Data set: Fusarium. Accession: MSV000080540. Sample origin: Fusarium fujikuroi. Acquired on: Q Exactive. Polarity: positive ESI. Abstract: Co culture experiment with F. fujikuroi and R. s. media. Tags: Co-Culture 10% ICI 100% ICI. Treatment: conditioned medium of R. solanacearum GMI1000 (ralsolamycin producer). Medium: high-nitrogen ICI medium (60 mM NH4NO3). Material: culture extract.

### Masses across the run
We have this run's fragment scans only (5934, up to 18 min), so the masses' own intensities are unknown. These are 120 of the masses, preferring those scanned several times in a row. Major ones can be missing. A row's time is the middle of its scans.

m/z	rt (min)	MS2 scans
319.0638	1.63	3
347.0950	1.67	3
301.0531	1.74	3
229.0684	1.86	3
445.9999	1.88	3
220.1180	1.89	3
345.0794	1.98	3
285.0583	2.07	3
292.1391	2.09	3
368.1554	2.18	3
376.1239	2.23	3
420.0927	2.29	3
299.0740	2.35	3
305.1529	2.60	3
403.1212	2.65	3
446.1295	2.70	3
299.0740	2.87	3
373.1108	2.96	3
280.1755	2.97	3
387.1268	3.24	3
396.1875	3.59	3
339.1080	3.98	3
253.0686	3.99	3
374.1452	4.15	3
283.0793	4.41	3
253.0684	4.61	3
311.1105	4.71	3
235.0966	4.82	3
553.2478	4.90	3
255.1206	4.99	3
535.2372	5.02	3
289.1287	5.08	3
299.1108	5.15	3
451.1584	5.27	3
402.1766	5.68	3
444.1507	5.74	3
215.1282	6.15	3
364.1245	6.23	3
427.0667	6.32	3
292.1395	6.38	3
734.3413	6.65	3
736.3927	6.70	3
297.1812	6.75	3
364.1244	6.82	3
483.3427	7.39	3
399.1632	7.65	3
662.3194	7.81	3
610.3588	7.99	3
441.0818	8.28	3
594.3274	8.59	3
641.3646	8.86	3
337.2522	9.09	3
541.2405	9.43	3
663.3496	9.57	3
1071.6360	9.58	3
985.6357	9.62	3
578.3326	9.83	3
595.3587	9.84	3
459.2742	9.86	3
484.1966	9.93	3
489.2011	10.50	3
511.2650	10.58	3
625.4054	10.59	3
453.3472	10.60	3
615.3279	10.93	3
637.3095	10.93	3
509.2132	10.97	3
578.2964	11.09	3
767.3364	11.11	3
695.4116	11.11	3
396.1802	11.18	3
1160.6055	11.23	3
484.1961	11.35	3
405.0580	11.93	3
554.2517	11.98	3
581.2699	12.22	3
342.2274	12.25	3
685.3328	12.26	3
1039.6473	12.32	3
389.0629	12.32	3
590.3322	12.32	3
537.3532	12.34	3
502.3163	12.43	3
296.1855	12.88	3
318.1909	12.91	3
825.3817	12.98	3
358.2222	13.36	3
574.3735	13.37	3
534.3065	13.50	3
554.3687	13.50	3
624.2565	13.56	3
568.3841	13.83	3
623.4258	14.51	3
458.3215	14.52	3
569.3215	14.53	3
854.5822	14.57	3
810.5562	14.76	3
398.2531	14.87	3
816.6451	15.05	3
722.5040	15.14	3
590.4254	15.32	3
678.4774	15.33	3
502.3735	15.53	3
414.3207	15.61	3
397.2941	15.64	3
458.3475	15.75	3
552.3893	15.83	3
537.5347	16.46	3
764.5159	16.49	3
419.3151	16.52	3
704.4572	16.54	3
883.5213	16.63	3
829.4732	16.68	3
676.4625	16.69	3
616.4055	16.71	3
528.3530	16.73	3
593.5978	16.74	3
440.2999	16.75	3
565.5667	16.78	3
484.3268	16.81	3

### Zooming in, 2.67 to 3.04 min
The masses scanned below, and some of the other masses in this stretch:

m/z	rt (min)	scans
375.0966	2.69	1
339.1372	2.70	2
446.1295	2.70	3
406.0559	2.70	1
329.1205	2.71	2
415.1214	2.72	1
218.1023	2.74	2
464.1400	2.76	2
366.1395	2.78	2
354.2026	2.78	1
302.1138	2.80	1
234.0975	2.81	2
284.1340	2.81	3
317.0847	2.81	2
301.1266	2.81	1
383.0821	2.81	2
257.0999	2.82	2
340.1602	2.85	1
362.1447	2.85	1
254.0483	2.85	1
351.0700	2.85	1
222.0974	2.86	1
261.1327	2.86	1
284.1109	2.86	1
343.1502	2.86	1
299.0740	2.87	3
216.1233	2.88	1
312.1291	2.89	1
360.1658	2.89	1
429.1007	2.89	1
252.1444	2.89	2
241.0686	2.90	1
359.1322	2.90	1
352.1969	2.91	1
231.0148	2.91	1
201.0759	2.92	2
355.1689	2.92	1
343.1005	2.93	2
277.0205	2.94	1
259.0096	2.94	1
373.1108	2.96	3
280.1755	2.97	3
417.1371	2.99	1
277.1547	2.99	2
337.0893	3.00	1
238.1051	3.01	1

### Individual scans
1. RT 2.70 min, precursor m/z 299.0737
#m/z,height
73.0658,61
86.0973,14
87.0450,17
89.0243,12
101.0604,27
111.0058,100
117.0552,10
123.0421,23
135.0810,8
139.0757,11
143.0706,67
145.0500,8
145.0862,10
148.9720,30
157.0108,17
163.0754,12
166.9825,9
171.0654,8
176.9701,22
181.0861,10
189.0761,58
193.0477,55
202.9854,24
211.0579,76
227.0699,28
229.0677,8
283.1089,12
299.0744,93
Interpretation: Mass differences fit C6H8O6 to 123.0421. Low-mass fragments fit 145.0862 C7H13O3+, 135.0810 C9H11O+, 117.0552 C5H9O3+, 101.0604 C5H9O2+, 89.0243 C3H5O3+, 87.0450 C4H7O2+, 86.0973 C5H12N+. No confident formula. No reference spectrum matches.

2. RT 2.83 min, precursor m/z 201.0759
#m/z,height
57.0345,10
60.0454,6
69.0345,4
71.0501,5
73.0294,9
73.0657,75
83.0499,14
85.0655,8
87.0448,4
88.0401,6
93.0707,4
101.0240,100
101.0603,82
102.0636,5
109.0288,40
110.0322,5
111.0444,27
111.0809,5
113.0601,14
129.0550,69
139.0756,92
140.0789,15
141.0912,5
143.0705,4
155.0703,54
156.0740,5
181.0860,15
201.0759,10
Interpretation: Ion formula probably C9H13O5+.
Assigned peaks:
- 57.0345: C3H5O+ (loss of C6H8O4)
- 69.0345: C4H5O+ (loss of C5H8O4)
- 71.0501: C4H7O+ (loss of C5H6O4)
- 73.0294: C3H5O2+ (loss of C6H8O3)
- 73.0657: C4H9O+ (loss of C5H4O4)
- 83.0499: C5H7O+ (loss of C4H6O4)
- 85.0655: C5H9O+ (loss of C4H4O4)
- 87.0448: C4H7O2+ (loss of C5H6O3)
- 93.0707: C7H9+ (loss of C2H4O5)
- 101.0240: C4H5O3+ (loss of C5H8O2)
- 101.0603: C5H9O2+ (loss of C4H4O3)
- 109.0288: C6H5O2+ (loss of C3H8O3)
- 111.0444: C6H7O2+ (loss of C3H6O3)
- 111.0809: C7H11O+ (loss of C2H2O4)
- 113.0601: C6H9O2+ (loss of C3H4O3)
- 129.0550: C6H9O3+ (loss of C3H4O2)
- 139.0756: C8H11O2+ (loss of CH2O3)
- 155.0703: C8H11O3+ (loss of CH2O2)
- 201.0759: precursor

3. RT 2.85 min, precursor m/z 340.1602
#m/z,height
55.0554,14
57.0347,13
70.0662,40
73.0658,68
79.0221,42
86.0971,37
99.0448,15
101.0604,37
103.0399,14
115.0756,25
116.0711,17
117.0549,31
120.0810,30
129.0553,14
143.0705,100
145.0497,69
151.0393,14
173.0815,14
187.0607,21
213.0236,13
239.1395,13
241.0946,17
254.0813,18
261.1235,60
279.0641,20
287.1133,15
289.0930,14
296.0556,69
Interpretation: Low-mass fragments fit 129.0553 C6H9O3+, 120.0810 C8H10N+, 117.0549 C5H9O3+, 116.0711 C5H10NO2+, 115.0756 C6H11O2+, 103.0399 C4H7O3+, 101.0604 C5H9O2+, 99.0448 C5H7O2+, 86.0971 C5H12N+. Possible markers: 120.0810 (phenylalanine immonium), 86.0971 (leucine or isoleucine immonium). No confident formula. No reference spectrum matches.

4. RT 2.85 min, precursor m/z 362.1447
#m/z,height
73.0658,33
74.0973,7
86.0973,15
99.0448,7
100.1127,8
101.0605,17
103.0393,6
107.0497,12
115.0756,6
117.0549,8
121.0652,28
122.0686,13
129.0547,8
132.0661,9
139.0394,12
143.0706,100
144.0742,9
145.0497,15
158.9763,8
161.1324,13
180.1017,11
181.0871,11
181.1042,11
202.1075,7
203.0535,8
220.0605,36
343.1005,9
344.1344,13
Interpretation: Ion formula probably C15H24NO9+. This ion alone may not settle the call.
Assigned peaks:
- 73.0658: C4H9O+
- 74.0973: C4H12N+
- 86.0973: C5H12N+
- 99.0448: C5H7O2+
- 100.1127: C6H14N+
- 101.0605: C5H9O2+
- 103.0393: C4H7O3+
- 107.0497: C7H7O+
- 115.0756: C6H11O2+
- 117.0549: C5H9O3+
- 121.0652: C8H9O+
- 129.0547: C6H9O3+
- 132.0661: C5H10NO3+
- 139.0394: C7H7O3+
- 145.0497: C6H9O4+
- 161.1324: C12H17+
- 180.1017: C10H14NO2+ (loss of C5H10O7)
- 181.0871: C10H13O3+ (loss of C5H11NO6)
- 202.1075: C9H16NO4+ (loss of C6H8O5)
- 344.1344: C15H22NO8+ (loss of H2O)

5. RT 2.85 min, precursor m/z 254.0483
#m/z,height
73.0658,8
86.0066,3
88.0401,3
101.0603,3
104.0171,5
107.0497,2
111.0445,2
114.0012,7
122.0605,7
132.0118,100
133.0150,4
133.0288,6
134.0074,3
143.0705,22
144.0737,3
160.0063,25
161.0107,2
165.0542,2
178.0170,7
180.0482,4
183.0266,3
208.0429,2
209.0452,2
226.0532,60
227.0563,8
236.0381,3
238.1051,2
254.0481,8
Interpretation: Ion formula probably C11H12NO4S+.
Assigned peaks:
- 104.0171: C3H6NOS+ (loss of C8H6O3)
- 114.0012: C4H4NOS+ (loss of C7H8O3)
- 122.0605: C7H8NO+ (loss of C4H4O3S)
- 132.0118: C4H6NO2S+ (loss of C7H6O2)
- 133.0288: C8H5O2+ (loss of C3H7NO2S)
- 160.0063: C5H6NO3S+ (loss of C6H6O)
- 178.0170: C5H8NO4S+ (loss of C6H4)
- 180.0482: C9H10NOS+ (loss of C2H2O3)
- 226.0532: C10H12NO3S+ (loss of CO)
- 254.0481: precursor

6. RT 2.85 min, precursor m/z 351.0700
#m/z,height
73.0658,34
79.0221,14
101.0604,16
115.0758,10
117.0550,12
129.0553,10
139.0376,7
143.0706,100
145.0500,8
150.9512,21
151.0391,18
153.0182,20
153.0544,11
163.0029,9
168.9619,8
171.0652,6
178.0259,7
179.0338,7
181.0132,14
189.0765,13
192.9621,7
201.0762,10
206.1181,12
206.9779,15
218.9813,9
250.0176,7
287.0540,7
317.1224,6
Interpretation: Low-mass fragments fit 145.0500 C6H9O4+, 129.0553 C6H9O3+, 117.0550 C5H9O3+, 115.0758 C6H11O2+, 101.0604 C5H9O2+. No confident formula. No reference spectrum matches.

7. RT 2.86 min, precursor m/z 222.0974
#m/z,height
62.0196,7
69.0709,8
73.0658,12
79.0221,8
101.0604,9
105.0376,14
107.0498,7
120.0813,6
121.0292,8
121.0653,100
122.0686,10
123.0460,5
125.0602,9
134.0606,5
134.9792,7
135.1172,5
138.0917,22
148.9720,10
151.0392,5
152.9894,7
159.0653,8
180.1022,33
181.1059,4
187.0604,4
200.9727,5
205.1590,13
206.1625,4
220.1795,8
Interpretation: Ion formula probably C8H16NO6+.

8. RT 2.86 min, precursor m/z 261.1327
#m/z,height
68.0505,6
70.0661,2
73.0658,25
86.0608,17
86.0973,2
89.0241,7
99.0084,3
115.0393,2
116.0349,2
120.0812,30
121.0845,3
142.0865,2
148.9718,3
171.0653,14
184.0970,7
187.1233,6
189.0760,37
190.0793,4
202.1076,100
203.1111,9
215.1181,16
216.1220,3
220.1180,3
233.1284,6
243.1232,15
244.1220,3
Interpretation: Mass differences fit H2O to 243.1232. Low-mass fragments fit 120.0812 C8H10N+, 89.0241 C3H5O3+, 86.0608 C4H8NO+. Possible markers: 120.0812 (phenylalanine immonium). No confident formula. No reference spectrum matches.

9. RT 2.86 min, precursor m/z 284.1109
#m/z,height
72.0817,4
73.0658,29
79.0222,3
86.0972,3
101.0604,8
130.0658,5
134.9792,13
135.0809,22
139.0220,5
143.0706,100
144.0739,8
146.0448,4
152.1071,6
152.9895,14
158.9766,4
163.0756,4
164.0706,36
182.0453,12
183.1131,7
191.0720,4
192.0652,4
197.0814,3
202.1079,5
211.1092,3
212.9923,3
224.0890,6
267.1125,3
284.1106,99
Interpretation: Low-mass fragments fit 130.0658 C9H8N+, 101.0604 C5H9O2+. No confident formula. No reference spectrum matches.

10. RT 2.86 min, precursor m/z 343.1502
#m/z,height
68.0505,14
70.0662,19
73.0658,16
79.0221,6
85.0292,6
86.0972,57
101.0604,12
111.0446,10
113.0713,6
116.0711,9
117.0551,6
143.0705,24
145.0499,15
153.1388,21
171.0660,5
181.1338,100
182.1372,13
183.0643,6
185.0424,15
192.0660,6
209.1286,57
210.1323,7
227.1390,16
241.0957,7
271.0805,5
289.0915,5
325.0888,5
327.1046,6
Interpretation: Low-mass fragments fit 153.1388 C9H17N2+, 117.0551 C5H9O3+, 116.0711 C5H10NO2+, 113.0713 C5H9N2O+, 111.0446 C6H7O2+, 101.0604 C5H9O2+, 86.0972 C5H12N+, 85.0292 C4H5O2+. Possible markers: 86.0972 (leucine or isoleucine immonium). Formula candidates: C15H23N2O7+, score 0.14. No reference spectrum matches.

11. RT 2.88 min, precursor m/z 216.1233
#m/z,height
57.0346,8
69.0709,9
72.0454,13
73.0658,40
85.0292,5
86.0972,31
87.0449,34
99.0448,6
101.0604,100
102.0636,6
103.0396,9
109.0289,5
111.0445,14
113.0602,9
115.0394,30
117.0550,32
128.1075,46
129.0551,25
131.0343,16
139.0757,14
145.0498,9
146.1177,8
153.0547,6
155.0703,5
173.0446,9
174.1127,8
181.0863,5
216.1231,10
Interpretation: Ion formula probably C10H18NO4+. This ion alone may not settle the call.
Assigned peaks:
- 57.0346: C3H5O+ (loss of C7H13NO3)
- 69.0709: C5H9+ (loss of C5H9NO4)
- 72.0454: C3H6NO+ (loss of C7H12O3)
- 73.0658: C4H9O+ (loss of C6H9NO3)
- 85.0292: C4H5O2+ (loss of C6H13NO2)
- 86.0972: C5H12N+ (loss of C5H6O4)
- 87.0449: C4H7O2+ (loss of C6H11NO2)
- 99.0448: C5H7O2+ (loss of C5H11NO2)
- 101.0604: C5H9O2+ (loss of C5H9NO2)
- 103.0396: C4H7O3+ (loss of C6H11NO)
- 109.0289: C6H5O2+
- 111.0445: C6H7O2+ (loss of C4H11NO2)
- 113.0602: C6H9O2+ (loss of C4H9NO2)
- 115.0394: C5H7O3+ (loss of C5H11NO)
- 117.0550: C5H9O3+ (loss of C5H9NO)
- 128.1075: C7H14NO+ (loss of C3H4O3)
- 129.0551: C6H9O3+ (loss of C4H9NO)
- 131.0343: C5H7O4+ (loss of C5H11N)
- 139.0757: C8H11O2+ (loss of C2H7NO2)
- 145.0498: C6H9O4+ (loss of C4H9N)
- 146.1177: C7H16NO2+ (loss of C3H2O2)
- 153.0547: C8H9O3+
- 155.0703: C8H11O3+ (loss of C2H7NO)
- 174.1127: C8H16NO3+ (loss of C2H2O)
- 181.0863: C10H13O3+ (loss of H2O + NH3)
- 216.1231: precursor

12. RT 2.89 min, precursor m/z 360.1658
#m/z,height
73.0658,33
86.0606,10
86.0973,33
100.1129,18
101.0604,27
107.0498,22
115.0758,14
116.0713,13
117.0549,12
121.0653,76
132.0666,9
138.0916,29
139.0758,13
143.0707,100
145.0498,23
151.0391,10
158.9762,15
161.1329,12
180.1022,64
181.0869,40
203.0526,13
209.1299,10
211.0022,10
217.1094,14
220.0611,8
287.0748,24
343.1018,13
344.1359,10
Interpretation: Ion formula probably C16H26NO8+. This scan alone may not settle the call.
Assigned peaks:
- 73.0658: C4H9O+
- 101.0604: C5H9O2+
- 107.0498: C7H7O+
- 115.0758: C6H11O2+
- 117.0549: C5H9O3+
- 121.0653: C8H9O+
- 139.0758: C8H11O2+
- 145.0498: C6H9O4+
- 151.0391: C8H7O3+
- 161.1329: C12H17+ (loss of C4H9NO8)
- 180.1022: C10H14NO2+ (loss of C6H12O6)
- 181.0869: C10H13O3+ (loss of C6H13NO5)
- 344.1359: C15H22NO8+ (loss of CH4)

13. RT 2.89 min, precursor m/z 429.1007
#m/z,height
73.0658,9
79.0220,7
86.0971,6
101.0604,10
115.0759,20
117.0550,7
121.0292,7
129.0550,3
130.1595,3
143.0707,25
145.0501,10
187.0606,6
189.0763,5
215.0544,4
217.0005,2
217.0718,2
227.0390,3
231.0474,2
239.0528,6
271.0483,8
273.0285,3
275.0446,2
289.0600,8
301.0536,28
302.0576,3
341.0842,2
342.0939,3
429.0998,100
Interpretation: Low-mass fragments fit 145.0501 C6H9O4+, 130.1595 C8H20N+, 129.0550 C6H9O3+, 117.0550 C5H9O3+, 115.0759 C6H11O2+, 101.0604 C5H9O2+, 86.0971 C5H12N+. Possible markers: 86.0971 (leucine or isoleucine immonium). No confident formula. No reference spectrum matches.

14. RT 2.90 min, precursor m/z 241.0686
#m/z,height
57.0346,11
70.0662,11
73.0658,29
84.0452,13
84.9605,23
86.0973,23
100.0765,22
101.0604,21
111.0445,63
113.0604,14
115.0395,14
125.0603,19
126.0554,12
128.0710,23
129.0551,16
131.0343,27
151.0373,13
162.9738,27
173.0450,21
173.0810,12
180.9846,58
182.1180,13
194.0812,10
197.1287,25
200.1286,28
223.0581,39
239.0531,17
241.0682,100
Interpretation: Mass differences fit H2O to 223.0581. Low-mass fragments fit 131.0343 C5H7O4+, 129.0551 C6H9O3+, 125.0603 C7H9O2+, 115.0395 C5H7O3+, 113.0604 C6H9O2+, 111.0445 C6H7O2+, 101.0604 C5H9O2+, 84.0452 C4H6NO+. Possible markers: 84.0452 (glutamate or glutamine fragment). No confident formula. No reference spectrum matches.

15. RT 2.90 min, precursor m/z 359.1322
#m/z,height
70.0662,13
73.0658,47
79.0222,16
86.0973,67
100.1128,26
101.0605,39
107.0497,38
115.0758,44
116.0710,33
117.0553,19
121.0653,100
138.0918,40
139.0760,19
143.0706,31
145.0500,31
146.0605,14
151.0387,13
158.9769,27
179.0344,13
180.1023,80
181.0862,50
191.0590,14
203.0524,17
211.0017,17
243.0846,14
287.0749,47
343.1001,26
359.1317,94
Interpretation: Low-mass fragments fit 138.0918 C8H12NO+, 121.0653 C8H9O+, 117.0553 C5H9O3+, 116.0710 C5H10NO2+, 115.0758 C6H11O2+, 107.0497 C7H7O+, 101.0605 C5H9O2+, 100.1128 C6H14N+, 86.0973 C5H12N+. Possible markers: 86.0973 (leucine or isoleucine immonium). No confident formula. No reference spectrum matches.

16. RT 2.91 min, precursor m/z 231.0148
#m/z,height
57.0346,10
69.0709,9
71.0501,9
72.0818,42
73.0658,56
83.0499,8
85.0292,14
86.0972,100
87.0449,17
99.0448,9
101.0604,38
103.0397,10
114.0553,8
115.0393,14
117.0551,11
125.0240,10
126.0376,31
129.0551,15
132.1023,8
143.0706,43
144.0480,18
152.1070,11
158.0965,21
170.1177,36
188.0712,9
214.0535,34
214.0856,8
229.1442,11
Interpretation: Low-mass fragments fit 125.0240 C6H5O3+, 85.0292 C4H5O2+. No confident formula. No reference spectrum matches.

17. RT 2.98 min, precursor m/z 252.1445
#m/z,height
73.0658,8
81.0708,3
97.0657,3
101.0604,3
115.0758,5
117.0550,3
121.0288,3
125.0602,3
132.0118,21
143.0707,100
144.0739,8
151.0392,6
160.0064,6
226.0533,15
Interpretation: C10H22NO6+; most likely C10H18O6 as [M+NH4]+. No structure assigned.
Assigned peaks:
- 73.0658: C4H9O+ (loss of C6H13NO5)
- 115.0758: C6H11O2+ (loss of C4H11NO4)
Ranked candidates for C10H18O6 [M+NH4]+:
- 7-(2,3-dihydroxypropoxy)-7-oxoheptanoic acid, O=C(O)CCCCCC(=O)OCC(O)CO (in silico): 0.13
- O=C(O)CCCCCC(=O)OC(CO)CO (in silico): 0.04
- not listed: 0.83

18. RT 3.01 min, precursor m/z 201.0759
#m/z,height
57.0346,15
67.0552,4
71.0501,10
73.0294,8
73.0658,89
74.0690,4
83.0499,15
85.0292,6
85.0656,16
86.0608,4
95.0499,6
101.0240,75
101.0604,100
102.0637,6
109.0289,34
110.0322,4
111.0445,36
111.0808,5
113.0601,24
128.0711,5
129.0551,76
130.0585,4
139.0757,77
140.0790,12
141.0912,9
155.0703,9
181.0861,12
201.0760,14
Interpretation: Ion formula probably C9H13O5+.
Assigned peaks:
- 57.0346: C3H5O+ (loss of C6H8O4)
- 67.0552: C5H7+ (loss of C4H6O5)
- 71.0501: C4H7O+ (loss of C5H6O4)
- 73.0294: C3H5O2+ (loss of C6H8O3)
- 73.0658: C4H9O+ (loss of C5H4O4)
- 83.0499: C5H7O+ (loss of C4H6O4)
- 85.0292: C4H5O2+ (loss of C5H8O3)
- 85.0656: C5H9O+ (loss of C4H4O4)
- 95.0499: C6H7O+ (loss of C3H6O4)
- 101.0240: C4H5O3+ (loss of C5H8O2)
- 101.0604: C5H9O2+ (loss of C4H4O3)
- 109.0289: C6H5O2+ (loss of C3H8O3)
- 111.0445: C6H7O2+ (loss of C3H6O3)
- 111.0808: C7H11O+ (loss of C2H2O4)
- 113.0601: C6H9O2+ (loss of C3H4O3)
- 129.0551: C6H9O3+ (loss of C3H4O2)
- 139.0757: C8H11O2+ (loss of CH2O3)
- 155.0703: C8H11O3+ (loss of CH2O2)
- 201.0760: precursor

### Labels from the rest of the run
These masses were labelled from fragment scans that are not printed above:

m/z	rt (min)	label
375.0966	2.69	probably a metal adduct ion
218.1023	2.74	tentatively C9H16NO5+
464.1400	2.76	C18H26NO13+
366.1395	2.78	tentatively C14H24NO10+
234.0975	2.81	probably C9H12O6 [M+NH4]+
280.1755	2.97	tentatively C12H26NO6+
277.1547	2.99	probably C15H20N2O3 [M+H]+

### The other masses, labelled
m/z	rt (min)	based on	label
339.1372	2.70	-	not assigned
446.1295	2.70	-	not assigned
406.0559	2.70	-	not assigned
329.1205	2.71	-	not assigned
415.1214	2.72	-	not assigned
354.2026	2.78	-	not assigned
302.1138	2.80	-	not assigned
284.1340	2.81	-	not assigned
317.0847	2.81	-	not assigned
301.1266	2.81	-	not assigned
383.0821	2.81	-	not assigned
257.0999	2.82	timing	probably [M+Na]+ of the molecule that gives 252.1444 (C10H18O6)
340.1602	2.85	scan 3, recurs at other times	not assigned (perhaps background, or a peak's tail)
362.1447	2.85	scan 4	tentatively C15H24NO9+
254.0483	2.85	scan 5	tentatively C11H12NO4S+
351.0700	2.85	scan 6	not assigned
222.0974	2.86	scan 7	tentatively C8H16NO6+
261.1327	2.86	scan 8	not assigned
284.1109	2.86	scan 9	not assigned
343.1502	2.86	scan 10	not assigned
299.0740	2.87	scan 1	not assigned
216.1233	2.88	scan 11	tentatively C10H18NO4+
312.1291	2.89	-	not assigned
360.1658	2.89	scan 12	tentatively C16H26NO8+
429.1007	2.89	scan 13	not assigned
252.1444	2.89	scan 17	probably C10H18O6 [M+NH4]+
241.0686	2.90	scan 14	not assigned
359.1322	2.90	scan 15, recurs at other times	not assigned (perhaps background, or a peak's tail)
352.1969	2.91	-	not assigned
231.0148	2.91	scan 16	not assigned
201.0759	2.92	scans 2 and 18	tentatively C9H13O5+
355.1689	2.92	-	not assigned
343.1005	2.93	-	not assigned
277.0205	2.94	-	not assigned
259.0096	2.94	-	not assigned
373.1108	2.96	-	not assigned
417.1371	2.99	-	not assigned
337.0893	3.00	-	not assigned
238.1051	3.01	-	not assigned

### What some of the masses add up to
- At 2.89 min, 2 masses probably come from one molecule, C10H18O6: 252.1444 [M+NH4]+ and 257.0999 [M+Na]+.